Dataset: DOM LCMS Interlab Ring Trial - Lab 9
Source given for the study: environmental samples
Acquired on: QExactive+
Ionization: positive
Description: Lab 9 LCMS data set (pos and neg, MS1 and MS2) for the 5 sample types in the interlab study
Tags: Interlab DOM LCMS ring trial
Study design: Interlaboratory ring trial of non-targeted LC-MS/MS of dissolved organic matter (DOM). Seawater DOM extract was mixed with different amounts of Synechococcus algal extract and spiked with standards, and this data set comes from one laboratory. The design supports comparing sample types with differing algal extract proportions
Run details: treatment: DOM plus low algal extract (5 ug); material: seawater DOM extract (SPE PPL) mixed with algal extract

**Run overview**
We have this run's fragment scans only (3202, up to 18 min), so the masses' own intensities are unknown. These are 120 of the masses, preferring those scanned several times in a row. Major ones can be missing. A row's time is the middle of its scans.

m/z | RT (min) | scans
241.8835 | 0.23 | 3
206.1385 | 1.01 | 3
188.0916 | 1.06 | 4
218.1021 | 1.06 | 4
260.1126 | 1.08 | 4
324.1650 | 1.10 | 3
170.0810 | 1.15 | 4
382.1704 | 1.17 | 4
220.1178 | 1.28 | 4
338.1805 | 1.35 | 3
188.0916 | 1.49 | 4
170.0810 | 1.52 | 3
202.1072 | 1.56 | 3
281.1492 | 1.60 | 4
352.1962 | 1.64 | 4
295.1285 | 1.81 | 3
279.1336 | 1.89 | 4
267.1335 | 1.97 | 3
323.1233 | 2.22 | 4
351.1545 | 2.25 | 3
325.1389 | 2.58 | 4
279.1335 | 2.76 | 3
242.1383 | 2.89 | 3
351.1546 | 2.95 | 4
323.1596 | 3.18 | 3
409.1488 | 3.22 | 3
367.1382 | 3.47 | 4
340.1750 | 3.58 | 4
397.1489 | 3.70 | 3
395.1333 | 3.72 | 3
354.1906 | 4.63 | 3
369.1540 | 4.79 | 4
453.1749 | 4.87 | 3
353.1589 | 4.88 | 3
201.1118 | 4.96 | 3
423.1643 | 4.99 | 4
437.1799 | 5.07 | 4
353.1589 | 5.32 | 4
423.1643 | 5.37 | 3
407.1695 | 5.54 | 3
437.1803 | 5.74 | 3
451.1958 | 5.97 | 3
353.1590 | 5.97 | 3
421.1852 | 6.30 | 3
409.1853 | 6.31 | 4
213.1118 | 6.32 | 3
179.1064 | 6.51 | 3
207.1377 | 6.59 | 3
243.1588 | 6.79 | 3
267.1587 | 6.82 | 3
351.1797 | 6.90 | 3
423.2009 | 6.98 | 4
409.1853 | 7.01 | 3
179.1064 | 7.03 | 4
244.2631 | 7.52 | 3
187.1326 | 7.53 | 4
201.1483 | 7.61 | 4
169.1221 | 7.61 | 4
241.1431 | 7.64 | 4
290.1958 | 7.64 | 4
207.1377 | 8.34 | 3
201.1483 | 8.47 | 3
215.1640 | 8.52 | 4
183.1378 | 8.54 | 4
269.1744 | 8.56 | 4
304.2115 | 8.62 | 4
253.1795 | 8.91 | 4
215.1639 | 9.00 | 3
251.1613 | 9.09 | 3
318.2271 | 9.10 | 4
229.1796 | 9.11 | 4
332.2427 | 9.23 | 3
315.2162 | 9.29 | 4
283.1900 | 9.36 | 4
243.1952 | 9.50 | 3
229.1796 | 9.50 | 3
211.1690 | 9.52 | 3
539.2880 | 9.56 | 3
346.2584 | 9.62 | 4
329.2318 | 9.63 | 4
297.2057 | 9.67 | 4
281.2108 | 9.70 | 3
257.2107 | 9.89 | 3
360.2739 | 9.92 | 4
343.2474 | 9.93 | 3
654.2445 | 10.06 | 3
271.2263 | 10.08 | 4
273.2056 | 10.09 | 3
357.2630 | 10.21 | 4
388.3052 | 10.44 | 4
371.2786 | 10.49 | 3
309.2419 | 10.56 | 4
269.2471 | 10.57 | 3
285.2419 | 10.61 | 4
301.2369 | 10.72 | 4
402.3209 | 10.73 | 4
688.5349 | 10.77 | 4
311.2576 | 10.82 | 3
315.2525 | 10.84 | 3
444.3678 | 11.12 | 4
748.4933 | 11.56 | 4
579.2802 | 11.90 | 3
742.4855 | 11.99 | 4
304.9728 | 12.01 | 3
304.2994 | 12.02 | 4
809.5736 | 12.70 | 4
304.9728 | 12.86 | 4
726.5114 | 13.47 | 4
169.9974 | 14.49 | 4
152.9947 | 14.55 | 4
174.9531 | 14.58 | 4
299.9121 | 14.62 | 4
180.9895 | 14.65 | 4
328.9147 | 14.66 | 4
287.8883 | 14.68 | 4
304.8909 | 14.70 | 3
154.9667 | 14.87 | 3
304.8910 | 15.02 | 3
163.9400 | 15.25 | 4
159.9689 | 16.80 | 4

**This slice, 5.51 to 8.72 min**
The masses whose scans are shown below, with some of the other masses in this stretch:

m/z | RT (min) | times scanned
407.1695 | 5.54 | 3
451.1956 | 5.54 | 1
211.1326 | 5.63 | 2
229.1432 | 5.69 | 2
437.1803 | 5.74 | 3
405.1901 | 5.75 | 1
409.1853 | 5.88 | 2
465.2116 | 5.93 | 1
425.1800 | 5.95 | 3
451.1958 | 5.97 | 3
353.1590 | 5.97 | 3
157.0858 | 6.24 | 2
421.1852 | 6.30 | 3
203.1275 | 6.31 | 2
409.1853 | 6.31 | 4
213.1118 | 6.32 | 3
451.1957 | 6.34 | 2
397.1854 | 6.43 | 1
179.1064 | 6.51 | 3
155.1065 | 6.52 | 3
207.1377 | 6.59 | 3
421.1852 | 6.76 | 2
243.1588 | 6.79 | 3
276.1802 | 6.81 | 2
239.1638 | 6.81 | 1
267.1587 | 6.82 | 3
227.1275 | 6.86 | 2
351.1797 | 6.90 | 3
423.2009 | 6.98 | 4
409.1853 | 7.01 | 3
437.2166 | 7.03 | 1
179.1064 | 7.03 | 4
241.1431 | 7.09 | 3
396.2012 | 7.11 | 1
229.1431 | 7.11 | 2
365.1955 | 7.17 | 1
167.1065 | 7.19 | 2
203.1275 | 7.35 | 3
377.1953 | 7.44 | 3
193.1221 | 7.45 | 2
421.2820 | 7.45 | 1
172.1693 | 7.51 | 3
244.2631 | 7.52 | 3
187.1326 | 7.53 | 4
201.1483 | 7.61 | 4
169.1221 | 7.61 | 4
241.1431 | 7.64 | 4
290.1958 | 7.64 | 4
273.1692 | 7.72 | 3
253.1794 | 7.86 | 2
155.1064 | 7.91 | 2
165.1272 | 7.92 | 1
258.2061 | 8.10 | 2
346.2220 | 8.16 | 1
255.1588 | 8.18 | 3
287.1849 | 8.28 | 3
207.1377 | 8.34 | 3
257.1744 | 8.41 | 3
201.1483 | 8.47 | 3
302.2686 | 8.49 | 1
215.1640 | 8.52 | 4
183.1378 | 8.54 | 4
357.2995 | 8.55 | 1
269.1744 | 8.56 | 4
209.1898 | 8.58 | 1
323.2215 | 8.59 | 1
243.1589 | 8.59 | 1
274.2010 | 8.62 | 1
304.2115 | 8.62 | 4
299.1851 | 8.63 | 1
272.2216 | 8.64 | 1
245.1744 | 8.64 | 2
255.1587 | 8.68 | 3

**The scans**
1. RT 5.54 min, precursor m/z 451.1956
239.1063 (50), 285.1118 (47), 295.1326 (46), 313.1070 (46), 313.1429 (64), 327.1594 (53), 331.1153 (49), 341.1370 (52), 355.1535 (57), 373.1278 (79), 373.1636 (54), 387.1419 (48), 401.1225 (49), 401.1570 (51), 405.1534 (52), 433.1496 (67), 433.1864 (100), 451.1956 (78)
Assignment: Composition C23H31O9+; not identified further.

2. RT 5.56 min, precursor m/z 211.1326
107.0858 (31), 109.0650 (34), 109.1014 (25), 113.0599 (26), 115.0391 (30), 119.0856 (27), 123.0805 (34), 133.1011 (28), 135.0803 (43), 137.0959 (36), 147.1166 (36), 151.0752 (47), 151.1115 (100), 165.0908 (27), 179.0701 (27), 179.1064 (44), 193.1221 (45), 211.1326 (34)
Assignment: C12H19O3+; most likely C12H18O3 as [M+H]+. No structure assigned. (p = 0.73).
Peaks:
- 107.0858 = C8H11+
- 109.0650 = C7H9O+
- 109.1014 = C8H13+
- 113.0599 = C6H9O2+
- 115.0391 = C5H7O3+
- 119.0856 = C9H11+
- 123.0805 = C8H11O+
- 133.1011 = C10H13+
- 135.0803 = C9H11O+
- 137.0959 = C9H13O+
- 147.1166 = C11H15+
- 151.0752 = C9H11O2+
- 151.1115 = C10H15O+
- 165.0908 = C10H13O2+
- 179.1064 = C11H15O2+
- 193.1221 = C12H17O2+
- 211.1326 = C12H19O3+ (precursor)

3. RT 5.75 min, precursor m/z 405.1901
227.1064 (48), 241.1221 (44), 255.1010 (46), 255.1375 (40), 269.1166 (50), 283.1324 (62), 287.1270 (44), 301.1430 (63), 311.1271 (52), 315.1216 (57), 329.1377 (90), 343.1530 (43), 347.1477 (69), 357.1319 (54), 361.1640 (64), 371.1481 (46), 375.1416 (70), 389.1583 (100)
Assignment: Composition C22H29O7+; not identified further.

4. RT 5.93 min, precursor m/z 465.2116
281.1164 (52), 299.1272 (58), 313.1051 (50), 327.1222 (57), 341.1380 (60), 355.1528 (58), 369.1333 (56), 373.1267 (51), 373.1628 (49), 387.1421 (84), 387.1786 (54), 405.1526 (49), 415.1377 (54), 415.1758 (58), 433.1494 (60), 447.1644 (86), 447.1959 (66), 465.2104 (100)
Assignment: Tentative composition C24H33O9+. This spectrum alone may not be enough to confirm it.

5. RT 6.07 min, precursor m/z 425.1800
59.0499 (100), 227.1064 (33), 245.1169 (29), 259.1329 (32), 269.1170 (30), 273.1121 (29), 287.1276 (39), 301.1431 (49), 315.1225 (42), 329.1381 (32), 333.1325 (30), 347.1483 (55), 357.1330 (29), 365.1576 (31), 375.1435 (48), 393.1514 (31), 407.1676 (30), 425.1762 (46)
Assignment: C21H29O9+; most likely C21H28O9 as [M+H]+. No structure assigned. (p = 0.83).
Peaks:
- 59.0499 = C3H7O+
- 227.1064 = C15H15O2+
- 245.1169 = C15H17O3+
- 259.1329 = C16H19O3+
- 273.1121 = C16H17O4+
- 287.1276 = C17H19O4+
- 301.1431 = C18H21O4+
- 315.1225 = C18H19O5+
- 357.1330 = C20H21O6+

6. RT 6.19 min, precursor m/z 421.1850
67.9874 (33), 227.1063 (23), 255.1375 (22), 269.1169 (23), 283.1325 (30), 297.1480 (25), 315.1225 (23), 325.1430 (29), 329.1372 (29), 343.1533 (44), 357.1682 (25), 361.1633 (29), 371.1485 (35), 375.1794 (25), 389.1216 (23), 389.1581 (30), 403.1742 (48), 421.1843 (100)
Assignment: Composition C22H29O8+; not identified further.

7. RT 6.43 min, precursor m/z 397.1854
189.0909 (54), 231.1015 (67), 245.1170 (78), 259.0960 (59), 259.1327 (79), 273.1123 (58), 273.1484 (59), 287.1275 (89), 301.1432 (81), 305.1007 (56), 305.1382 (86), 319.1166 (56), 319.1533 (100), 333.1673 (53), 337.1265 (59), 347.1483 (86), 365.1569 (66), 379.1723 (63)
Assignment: C20H29O8+; most likely C20H28O8 as [M+H]+. No structure assigned. (p = 0.91).
Peaks:
- 189.0909 = C12H13O2+
- 231.1015 = C14H15O3+
- 245.1170 = C15H17O3+
- 259.1327 = C16H19O3+
- 273.1484 = C17H21O3+
- 287.1275 = C17H19O4+
- 301.1432 = C18H21O4+
- 305.1382 = C17H21O5+

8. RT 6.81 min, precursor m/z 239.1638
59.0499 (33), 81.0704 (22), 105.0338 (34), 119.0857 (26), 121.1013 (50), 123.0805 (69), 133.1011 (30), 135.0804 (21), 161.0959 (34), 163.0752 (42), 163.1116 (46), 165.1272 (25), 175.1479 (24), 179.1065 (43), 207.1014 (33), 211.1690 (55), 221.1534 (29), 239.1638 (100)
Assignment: C14H23O3+; most likely C14H22O3 as [M+H]+. No structure assigned. (p = 0.84).
Peaks:
- 59.0499 = C3H7O+
- 81.0704 = C6H9+
- 105.0338 = C7H5O+
- 119.0857 = C9H11+
- 121.1013 = C9H13+
- 123.0805 = C8H11O+
- 133.1011 = C10H13+
- 135.0804 = C9H11O+
- 161.0959 = C11H13O+
- 163.1116 = C11H15O+
- 165.1272 = C11H17O+
- 175.1479 = C13H19+
- 179.1065 = C11H15O2+
- 211.1690 = C13H23O2+
- 221.1534 = C14H21O2+
- 239.1638 = C14H23O3+ (precursor)

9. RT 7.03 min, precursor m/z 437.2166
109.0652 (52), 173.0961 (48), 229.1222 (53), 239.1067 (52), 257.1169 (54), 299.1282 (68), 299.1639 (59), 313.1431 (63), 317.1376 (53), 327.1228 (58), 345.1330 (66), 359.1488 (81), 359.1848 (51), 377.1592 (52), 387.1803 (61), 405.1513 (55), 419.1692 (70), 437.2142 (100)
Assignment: Tentative composition C23H33O8+. (p = 0.60).
Peaks:
- 109.0652 = C7H9O+
- 173.0961 = C12H13O+
- 229.1222 = C15H17O2+
- 239.1067 = C16H15O2+
- 257.1169 = C16H17O3+
- 299.1639 = C19H23O3+
- 359.1488 = C20H23O6+
- 377.1592 = C20H25O7+
- 387.1803 = C22H27O6+
- 437.2142 = C23H33O8+ (precursor)

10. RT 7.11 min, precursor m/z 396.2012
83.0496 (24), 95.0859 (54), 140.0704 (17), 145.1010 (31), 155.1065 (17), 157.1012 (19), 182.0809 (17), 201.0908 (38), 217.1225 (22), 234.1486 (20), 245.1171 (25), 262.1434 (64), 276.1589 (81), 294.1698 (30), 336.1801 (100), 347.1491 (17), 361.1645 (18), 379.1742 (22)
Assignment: Composition C20H30NO7+; not identified further. (p = 1.00). Class: Carboxylic acids and derivatives.
Peaks:
- 83.0496 = C5H7O+
- 95.0859 = C7H11+
- 140.0704 = C7H10NO2+
- 145.1010 = C11H13+
- 155.1065 = C9H15O2+
- 157.1012 = C12H13+
- 182.0809 = C9H12NO3+
- 201.0908 = C13H13O2+
- 217.1225 = C14H17O2+
- 234.1486 = C14H20NO2+
- 245.1171 = C15H17O3+
- 262.1434 = C15H20NO3+
- 294.1698 = C16H24NO4+
- 347.1491 = C19H23O6+
- 361.1645 = C20H25O6+

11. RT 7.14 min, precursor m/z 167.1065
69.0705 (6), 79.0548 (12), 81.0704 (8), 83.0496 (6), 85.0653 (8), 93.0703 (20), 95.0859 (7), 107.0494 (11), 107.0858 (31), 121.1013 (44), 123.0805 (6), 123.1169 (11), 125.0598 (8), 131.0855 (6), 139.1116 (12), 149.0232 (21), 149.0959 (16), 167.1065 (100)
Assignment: C10H15O2+; most likely C10H14O2 as [M+H]+. No structure assigned. (p = 0.79).
Peaks:
- 69.0705 = C5H9+
- 79.0548 = C6H7+
- 81.0704 = C6H9+
- 83.0496 = C5H7O+
- 85.0653 = C5H9O+
- 93.0703 = C7H9+
- 95.0859 = C7H11+
- 107.0494 = C7H7O+
- 107.0858 = C8H11+
- 121.1013 = C9H13+
- 123.0805 = C8H11O+
- 123.1169 = C9H15+
- 125.0598 = C7H9O2+
- 131.0855 = C10H11+
- 139.1116 = C9H15O+
- 149.0959 = C10H13O+
- 167.1065 = C10H15O2+ (precursor)

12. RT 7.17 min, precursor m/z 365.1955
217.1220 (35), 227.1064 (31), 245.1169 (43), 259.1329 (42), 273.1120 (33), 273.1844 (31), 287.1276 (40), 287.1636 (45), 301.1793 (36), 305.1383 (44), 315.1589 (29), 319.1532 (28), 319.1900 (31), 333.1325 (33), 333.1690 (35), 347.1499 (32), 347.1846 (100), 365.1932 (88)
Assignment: Losses from the precursor: CH2O2 to 319.1900.

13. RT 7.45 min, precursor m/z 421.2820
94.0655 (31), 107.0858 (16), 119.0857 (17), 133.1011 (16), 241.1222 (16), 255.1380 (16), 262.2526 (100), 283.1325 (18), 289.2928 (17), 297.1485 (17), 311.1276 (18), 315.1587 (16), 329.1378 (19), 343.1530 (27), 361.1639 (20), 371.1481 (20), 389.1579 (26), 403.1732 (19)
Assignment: Fragments with one fitting formula: 133.1011 C10H13+, 119.0857 C9H11+, 107.0858 C8H11+, 94.0655 C6H8N+.

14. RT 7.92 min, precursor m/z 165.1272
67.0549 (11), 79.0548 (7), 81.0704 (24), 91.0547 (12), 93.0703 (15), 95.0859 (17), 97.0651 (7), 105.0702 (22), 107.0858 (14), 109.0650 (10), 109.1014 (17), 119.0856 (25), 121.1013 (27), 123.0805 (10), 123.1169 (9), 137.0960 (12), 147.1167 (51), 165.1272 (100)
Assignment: C11H17O+; most likely C11H16O as [M+H]+. No structure assigned. (p = 0.82). Class: Organooxygen compounds.
Peaks:
- 67.0549 = C5H7+
- 79.0548 = C6H7+
- 81.0704 = C6H9+
- 91.0547 = C7H7+
- 93.0703 = C7H9+
- 95.0859 = C7H11+
- 97.0651 = C6H9O+
- 105.0702 = C8H9+
- 107.0858 = C8H11+
- 109.0650 = C7H9O+
- 109.1014 = C8H13+
- 119.0856 = C9H11+
- 121.1013 = C9H13+
- 123.0805 = C8H11O+
- 123.1169 = C9H15+
- 137.0960 = C9H13O+
- 147.1167 = C11H15+
- 165.1272 = C11H17O+ (precursor)
Chance of each structure for C11H16O [M+H]+:
- bicyclo[5.3.1]undec-7-en-2-one, O=C1CCCCC2=CCCC1C2, p=0.10
- none of these, p=0.90

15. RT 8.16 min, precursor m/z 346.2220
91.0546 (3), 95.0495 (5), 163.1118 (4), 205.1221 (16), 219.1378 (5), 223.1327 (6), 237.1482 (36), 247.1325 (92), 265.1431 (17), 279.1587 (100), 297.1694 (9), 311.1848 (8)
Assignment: C17H32NO6+; most likely C17H28O6 as [M+NH4]+. No structure assigned. (p = 0.99).
Peaks:
- 95.0495 = C6H7O+
- 219.1378 = C14H19O2+
- 237.1482 = C14H21O3+
- 247.1325 = C15H19O3+
- 265.1431 = C15H21O4+
- 297.1694 = C16H25O5+

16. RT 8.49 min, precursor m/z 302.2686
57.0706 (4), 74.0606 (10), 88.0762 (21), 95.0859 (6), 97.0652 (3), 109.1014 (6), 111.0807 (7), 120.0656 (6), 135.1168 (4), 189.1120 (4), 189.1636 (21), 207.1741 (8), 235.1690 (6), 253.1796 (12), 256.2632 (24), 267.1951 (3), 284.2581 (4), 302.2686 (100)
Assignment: Tentatively CCCCCCCCCCCCCNC(C(=O)O)C(C)O or a related isomer (C17H35NO3, [M+H]+). (p = 0.62).
Peaks:
- 57.0706 = C4H9+
- 74.0606 = C3H8NO+
- 88.0762 = C4H10NO+
- 95.0859 = C7H11+
- 97.0652 = C6H9O+
- 109.1014 = C8H13+
- 111.0807 = C7H11O+
- 120.0656 = C4H10NO3+
- 135.1168 = C10H15+
- 189.1636 = C14H21+
- 207.1741 = C14H23O+
- 256.2632 = C16H34NO+
- 284.2581 = C17H34NO2+
- 302.2686 = C17H36NO3+ (precursor)

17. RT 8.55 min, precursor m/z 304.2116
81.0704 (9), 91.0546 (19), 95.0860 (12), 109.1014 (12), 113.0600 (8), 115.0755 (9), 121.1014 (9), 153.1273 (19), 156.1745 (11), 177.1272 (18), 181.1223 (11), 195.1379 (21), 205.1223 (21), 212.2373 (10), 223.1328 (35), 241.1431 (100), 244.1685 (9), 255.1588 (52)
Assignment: C15H30NO5+; most likely C15H26O5 as [M+NH4]+. No structure assigned. (p = 0.91).
Peaks:
- 81.0704 = C6H9+
- 91.0546 = C7H7+
- 95.0860 = C7H11+
- 109.1014 = C8H13+
- 113.0600 = C6H9O2+
- 115.0755 = C6H11O2+
- 121.1014 = C9H13+
- 153.1273 = C10H17O+
- 156.1745 = C10H22N+
- 177.1272 = C12H17O+
- 195.1379 = C12H19O2+
- 205.1223 = C13H17O2+
- 223.1328 = C13H19O3+
- 241.1431 = C13H21O4+
- 255.1588 = C14H23O4+

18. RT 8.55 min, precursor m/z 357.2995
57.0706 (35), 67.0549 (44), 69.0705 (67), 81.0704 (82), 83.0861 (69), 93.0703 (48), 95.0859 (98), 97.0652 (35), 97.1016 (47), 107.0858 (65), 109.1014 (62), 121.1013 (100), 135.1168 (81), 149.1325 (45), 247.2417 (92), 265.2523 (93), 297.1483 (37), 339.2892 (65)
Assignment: [M+H]+ of MG 18:1, C21H40O4. (p = 0.93).
Peaks:
- 57.0706 = C4H9+
- 67.0549 = C5H7+
- 69.0705 = C5H9+
- 81.0704 = C6H9+
- 83.0861 = C6H11+
- 93.0703 = C7H9+
- 95.0859 = C7H11+
- 97.0652 = C6H9O+
- 97.1016 = C7H13+
- 107.0858 = C8H11+
- 109.1014 = C8H13+
- 121.1013 = C9H13+
- 135.1168 = C10H15+
- 149.1325 = C11H17+
- 247.2417 = C18H31+
- 265.2523 = C18H33O+
- 339.2892 = C21H39O3+

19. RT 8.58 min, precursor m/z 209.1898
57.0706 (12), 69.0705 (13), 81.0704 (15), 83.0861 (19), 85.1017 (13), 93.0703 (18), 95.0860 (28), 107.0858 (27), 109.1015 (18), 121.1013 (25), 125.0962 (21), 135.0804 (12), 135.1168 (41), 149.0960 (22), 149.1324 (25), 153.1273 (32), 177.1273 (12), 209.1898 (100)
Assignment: Composition C14H25O+; not identified further. (p = 1.00).
Peaks:
- 57.0706 = C4H9+
- 69.0705 = C5H9+
- 81.0704 = C6H9+
- 83.0861 = C6H11+
- 85.1017 = C6H13+
- 93.0703 = C7H9+
- 95.0860 = C7H11+
- 107.0858 = C8H11+
- 109.1015 = C8H13+
- 121.1013 = C9H13+
- 125.0962 = C8H13O+
- 135.1168 = C10H15+
- 149.1324 = C11H17+
- 153.1273 = C10H17O+
- 209.1898 = C14H25O+ (precursor)

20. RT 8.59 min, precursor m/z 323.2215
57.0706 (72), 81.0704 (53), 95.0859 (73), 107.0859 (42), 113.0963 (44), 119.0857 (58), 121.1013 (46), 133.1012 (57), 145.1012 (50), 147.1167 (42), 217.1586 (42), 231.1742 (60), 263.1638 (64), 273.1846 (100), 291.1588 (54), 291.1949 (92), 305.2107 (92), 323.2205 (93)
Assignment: Composition C19H31O4+; not identified further. (p = 0.99).
Peaks:
- 57.0706 = C4H9+
- 81.0704 = C6H9+
- 95.0859 = C7H11+
- 107.0859 = C8H11+
- 113.0963 = C7H13O+
- 119.0857 = C9H11+
- 121.1013 = C9H13+
- 133.1012 = C10H13+
- 145.1012 = C11H13+
- 147.1167 = C11H15+
- 217.1586 = C15H21O+
- 231.1742 = C16H23O+
- 263.1638 = C16H23O3+
- 273.1846 = C18H25O2+
- 323.2205 = C19H31O4+ (precursor)

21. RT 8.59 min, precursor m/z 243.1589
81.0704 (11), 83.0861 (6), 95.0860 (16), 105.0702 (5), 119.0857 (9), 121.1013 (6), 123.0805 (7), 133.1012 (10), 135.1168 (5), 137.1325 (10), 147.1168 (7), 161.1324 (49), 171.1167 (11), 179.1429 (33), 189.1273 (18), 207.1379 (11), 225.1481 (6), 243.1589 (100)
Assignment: Composition C13H23O4+; not identified further. (p = 1.00). Class: Fatty Acyls.
Peaks:
- 81.0704 = C6H9+
- 83.0861 = C6H11+
- 95.0860 = C7H11+
- 105.0702 = C8H9+
- 119.0857 = C9H11+
- 121.1013 = C9H13+
- 123.0805 = C8H11O+
- 133.1012 = C10H13+
- 135.1168 = C10H15+
- 137.1325 = C10H17+
- 147.1168 = C11H15+
- 161.1324 = C12H17+
- 171.1167 = C13H15+
- 179.1429 = C12H19O+
- 189.1273 = C13H17O+
- 207.1379 = C13H19O2+
- 225.1481 = C13H21O3+
- 243.1589 = C13H23O4+ (precursor)

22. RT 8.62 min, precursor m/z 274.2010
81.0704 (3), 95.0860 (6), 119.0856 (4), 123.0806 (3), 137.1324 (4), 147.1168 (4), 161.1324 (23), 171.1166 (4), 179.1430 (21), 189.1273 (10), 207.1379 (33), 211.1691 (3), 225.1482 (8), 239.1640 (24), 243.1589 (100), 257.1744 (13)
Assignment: Composition C14H28NO4+; not identified further. (p = 1.00).
Peaks:
- 95.0860 = C7H11+
- 147.1168 = C11H15+
- 161.1324 = C12H17+
- 179.1430 = C12H19O+
- 189.1273 = C13H17O+
- 207.1379 = C13H19O2+
- 225.1482 = C13H21O3+
- 239.1640 = C14H23O3+
- 243.1589 = C13H23O4+
- 257.1744 = C14H25O4+

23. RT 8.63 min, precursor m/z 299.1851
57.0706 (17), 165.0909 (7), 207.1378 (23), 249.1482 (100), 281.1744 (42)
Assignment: C16H27O5+; most likely C16H26O5 as [M+H]+. No structure assigned. (p = 0.97).
Peaks:
- 57.0706 = C4H9+
- 165.0909 = C10H13O2+
- 207.1378 = C13H19O2+
- 249.1482 = C15H21O3+
- 281.1744 = C16H25O4+

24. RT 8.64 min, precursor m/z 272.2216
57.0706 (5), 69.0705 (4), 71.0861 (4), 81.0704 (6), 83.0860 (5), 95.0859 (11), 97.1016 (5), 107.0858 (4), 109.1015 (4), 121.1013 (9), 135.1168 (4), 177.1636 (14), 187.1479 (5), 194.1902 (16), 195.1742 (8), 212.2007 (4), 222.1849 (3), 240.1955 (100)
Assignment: C15H30NO3+; most likely C15H29NO3 as [M+H]+. No structure assigned. (p = 0.99).
Peaks:
- 57.0706 = C4H9+
- 69.0705 = C5H9+
- 81.0704 = C6H9+
- 83.0860 = C6H11+
- 95.0859 = C7H11+
- 97.1016 = C7H13+
- 109.1015 = C8H13+
- 121.1013 = C9H13+
- 135.1168 = C10H15+
- 177.1636 = C13H21+
- 187.1479 = C14H19+
- 194.1902 = C13H24N+
- 195.1742 = C13H23O+
- 212.2007 = C13H26NO+
- 240.1955 = C14H26NO2+

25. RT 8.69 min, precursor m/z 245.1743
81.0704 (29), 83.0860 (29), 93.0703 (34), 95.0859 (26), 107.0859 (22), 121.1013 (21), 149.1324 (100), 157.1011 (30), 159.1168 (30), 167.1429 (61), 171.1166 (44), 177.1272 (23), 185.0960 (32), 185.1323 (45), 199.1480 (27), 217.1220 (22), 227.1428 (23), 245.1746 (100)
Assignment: Tentatively 12-methoxy-12-oxododecanoic acid, COC(=O)CCCCCCCCCCC(=O)O or a related isomer (C13H24O4, [M+H]+). (p = 0.51).
Peaks:
- 81.0704 = C6H9+
- 83.0860 = C6H11+
- 93.0703 = C7H9+
- 95.0859 = C7H11+
- 107.0859 = C8H11+
- 121.1013 = C9H13+
- 149.1324 = C11H17+
- 157.1011 = C12H13+
- 159.1168 = C12H15+
- 167.1429 = C11H19O+
- 177.1272 = C12H17O+
- 245.1746 = C13H25O4+ (precursor)
Chance of each structure for C13H24O4 [M+H]+:
- 12-methoxy-12-oxododecanoic acid, COC(=O)CCCCCCCCCCC(=O)O, p=0.37
- Brassylic acid, O=C(O)CCCCCCCCCCCC(=O)O, p=0.11
- none of these, p=0.52

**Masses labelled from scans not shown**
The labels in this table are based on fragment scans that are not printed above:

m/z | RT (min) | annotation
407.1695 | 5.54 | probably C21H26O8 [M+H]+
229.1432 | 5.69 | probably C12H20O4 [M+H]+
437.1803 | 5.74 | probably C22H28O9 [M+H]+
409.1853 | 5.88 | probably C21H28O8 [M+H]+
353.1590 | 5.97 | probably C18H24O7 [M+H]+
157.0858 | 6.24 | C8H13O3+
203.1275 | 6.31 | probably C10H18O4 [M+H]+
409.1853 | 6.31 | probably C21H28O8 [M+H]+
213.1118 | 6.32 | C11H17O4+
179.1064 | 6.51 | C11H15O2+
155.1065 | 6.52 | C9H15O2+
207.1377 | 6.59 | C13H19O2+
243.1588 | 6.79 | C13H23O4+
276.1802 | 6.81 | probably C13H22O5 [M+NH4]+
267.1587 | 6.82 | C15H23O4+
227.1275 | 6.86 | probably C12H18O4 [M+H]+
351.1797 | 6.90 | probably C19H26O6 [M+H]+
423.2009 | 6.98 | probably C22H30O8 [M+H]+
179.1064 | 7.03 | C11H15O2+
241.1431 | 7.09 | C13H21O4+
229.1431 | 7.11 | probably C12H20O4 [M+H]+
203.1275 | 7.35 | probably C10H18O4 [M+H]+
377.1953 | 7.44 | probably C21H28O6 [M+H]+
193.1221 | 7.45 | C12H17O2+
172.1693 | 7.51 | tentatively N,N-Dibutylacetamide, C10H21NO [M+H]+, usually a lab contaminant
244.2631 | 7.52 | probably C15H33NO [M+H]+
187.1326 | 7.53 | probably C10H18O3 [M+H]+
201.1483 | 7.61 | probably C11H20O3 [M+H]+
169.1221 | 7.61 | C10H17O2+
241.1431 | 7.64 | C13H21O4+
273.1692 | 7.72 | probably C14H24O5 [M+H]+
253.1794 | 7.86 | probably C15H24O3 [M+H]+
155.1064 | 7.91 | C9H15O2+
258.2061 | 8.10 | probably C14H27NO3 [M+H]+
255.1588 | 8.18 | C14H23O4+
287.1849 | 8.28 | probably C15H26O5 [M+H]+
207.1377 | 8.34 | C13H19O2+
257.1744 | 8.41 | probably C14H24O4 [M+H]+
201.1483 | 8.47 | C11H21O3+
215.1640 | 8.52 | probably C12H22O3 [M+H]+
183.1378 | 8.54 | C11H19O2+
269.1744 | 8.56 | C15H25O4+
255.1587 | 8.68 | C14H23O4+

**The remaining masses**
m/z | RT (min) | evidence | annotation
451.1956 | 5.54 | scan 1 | probably C23H31O9+
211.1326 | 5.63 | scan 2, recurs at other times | probably C12H18O3 [M+H]+ (perhaps background, or a peak's tail)
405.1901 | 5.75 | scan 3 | probably C22H29O7+
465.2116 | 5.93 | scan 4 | tentatively C24H33O9+
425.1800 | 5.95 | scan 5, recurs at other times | probably C21H28O9 [M+H]+ (perhaps background, or a peak's tail)
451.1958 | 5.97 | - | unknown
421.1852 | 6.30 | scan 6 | probably C22H29O8+
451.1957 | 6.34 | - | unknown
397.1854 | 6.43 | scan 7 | probably C20H28O8 [M+H]+
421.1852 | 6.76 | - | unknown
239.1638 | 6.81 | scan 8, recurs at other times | probably C14H22O3 [M+H]+ (perhaps background, or a peak's tail)
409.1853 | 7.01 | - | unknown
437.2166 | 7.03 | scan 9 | tentatively C23H33O8+
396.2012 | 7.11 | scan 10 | C20H30NO7+
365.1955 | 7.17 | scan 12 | unknown
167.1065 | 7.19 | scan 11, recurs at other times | probably C10H14O2 [M+H]+ (perhaps background, or a peak's tail)
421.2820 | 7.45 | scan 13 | unknown
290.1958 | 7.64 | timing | probably [M+NH4]+ of the molecule that gives 273.1692 (C14H24O5)
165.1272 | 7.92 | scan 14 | probably C11H16O [M+H]+
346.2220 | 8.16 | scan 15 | probably C17H28O6 [M+NH4]+
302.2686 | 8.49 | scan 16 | tentatively CCCCCCCCCCCCCNC(C(=O)O)C(C)O or an isomer, C17H35NO3 [M+H]+
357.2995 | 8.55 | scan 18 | MG 18:1, C21H40O4 [M+H]+
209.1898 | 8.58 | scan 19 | C14H25O+
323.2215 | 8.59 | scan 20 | C19H31O4+
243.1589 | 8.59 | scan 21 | C13H23O4+
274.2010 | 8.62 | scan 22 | C14H28NO4+
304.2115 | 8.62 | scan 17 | probably C15H26O5 [M+NH4]+
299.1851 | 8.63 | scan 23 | probably C16H26O5 [M+H]+
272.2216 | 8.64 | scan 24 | probably C15H29NO3 [M+H]+
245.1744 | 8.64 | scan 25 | tentatively 12-methoxy-12-oxododecanoic acid or an isomer, C13H24O4 [M+H]+

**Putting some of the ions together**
- At 7.72 min, 2 masses probably come from one molecule, C14H24O5: 273.1692 [M+H]+ and 290.1958 [M+NH4]+.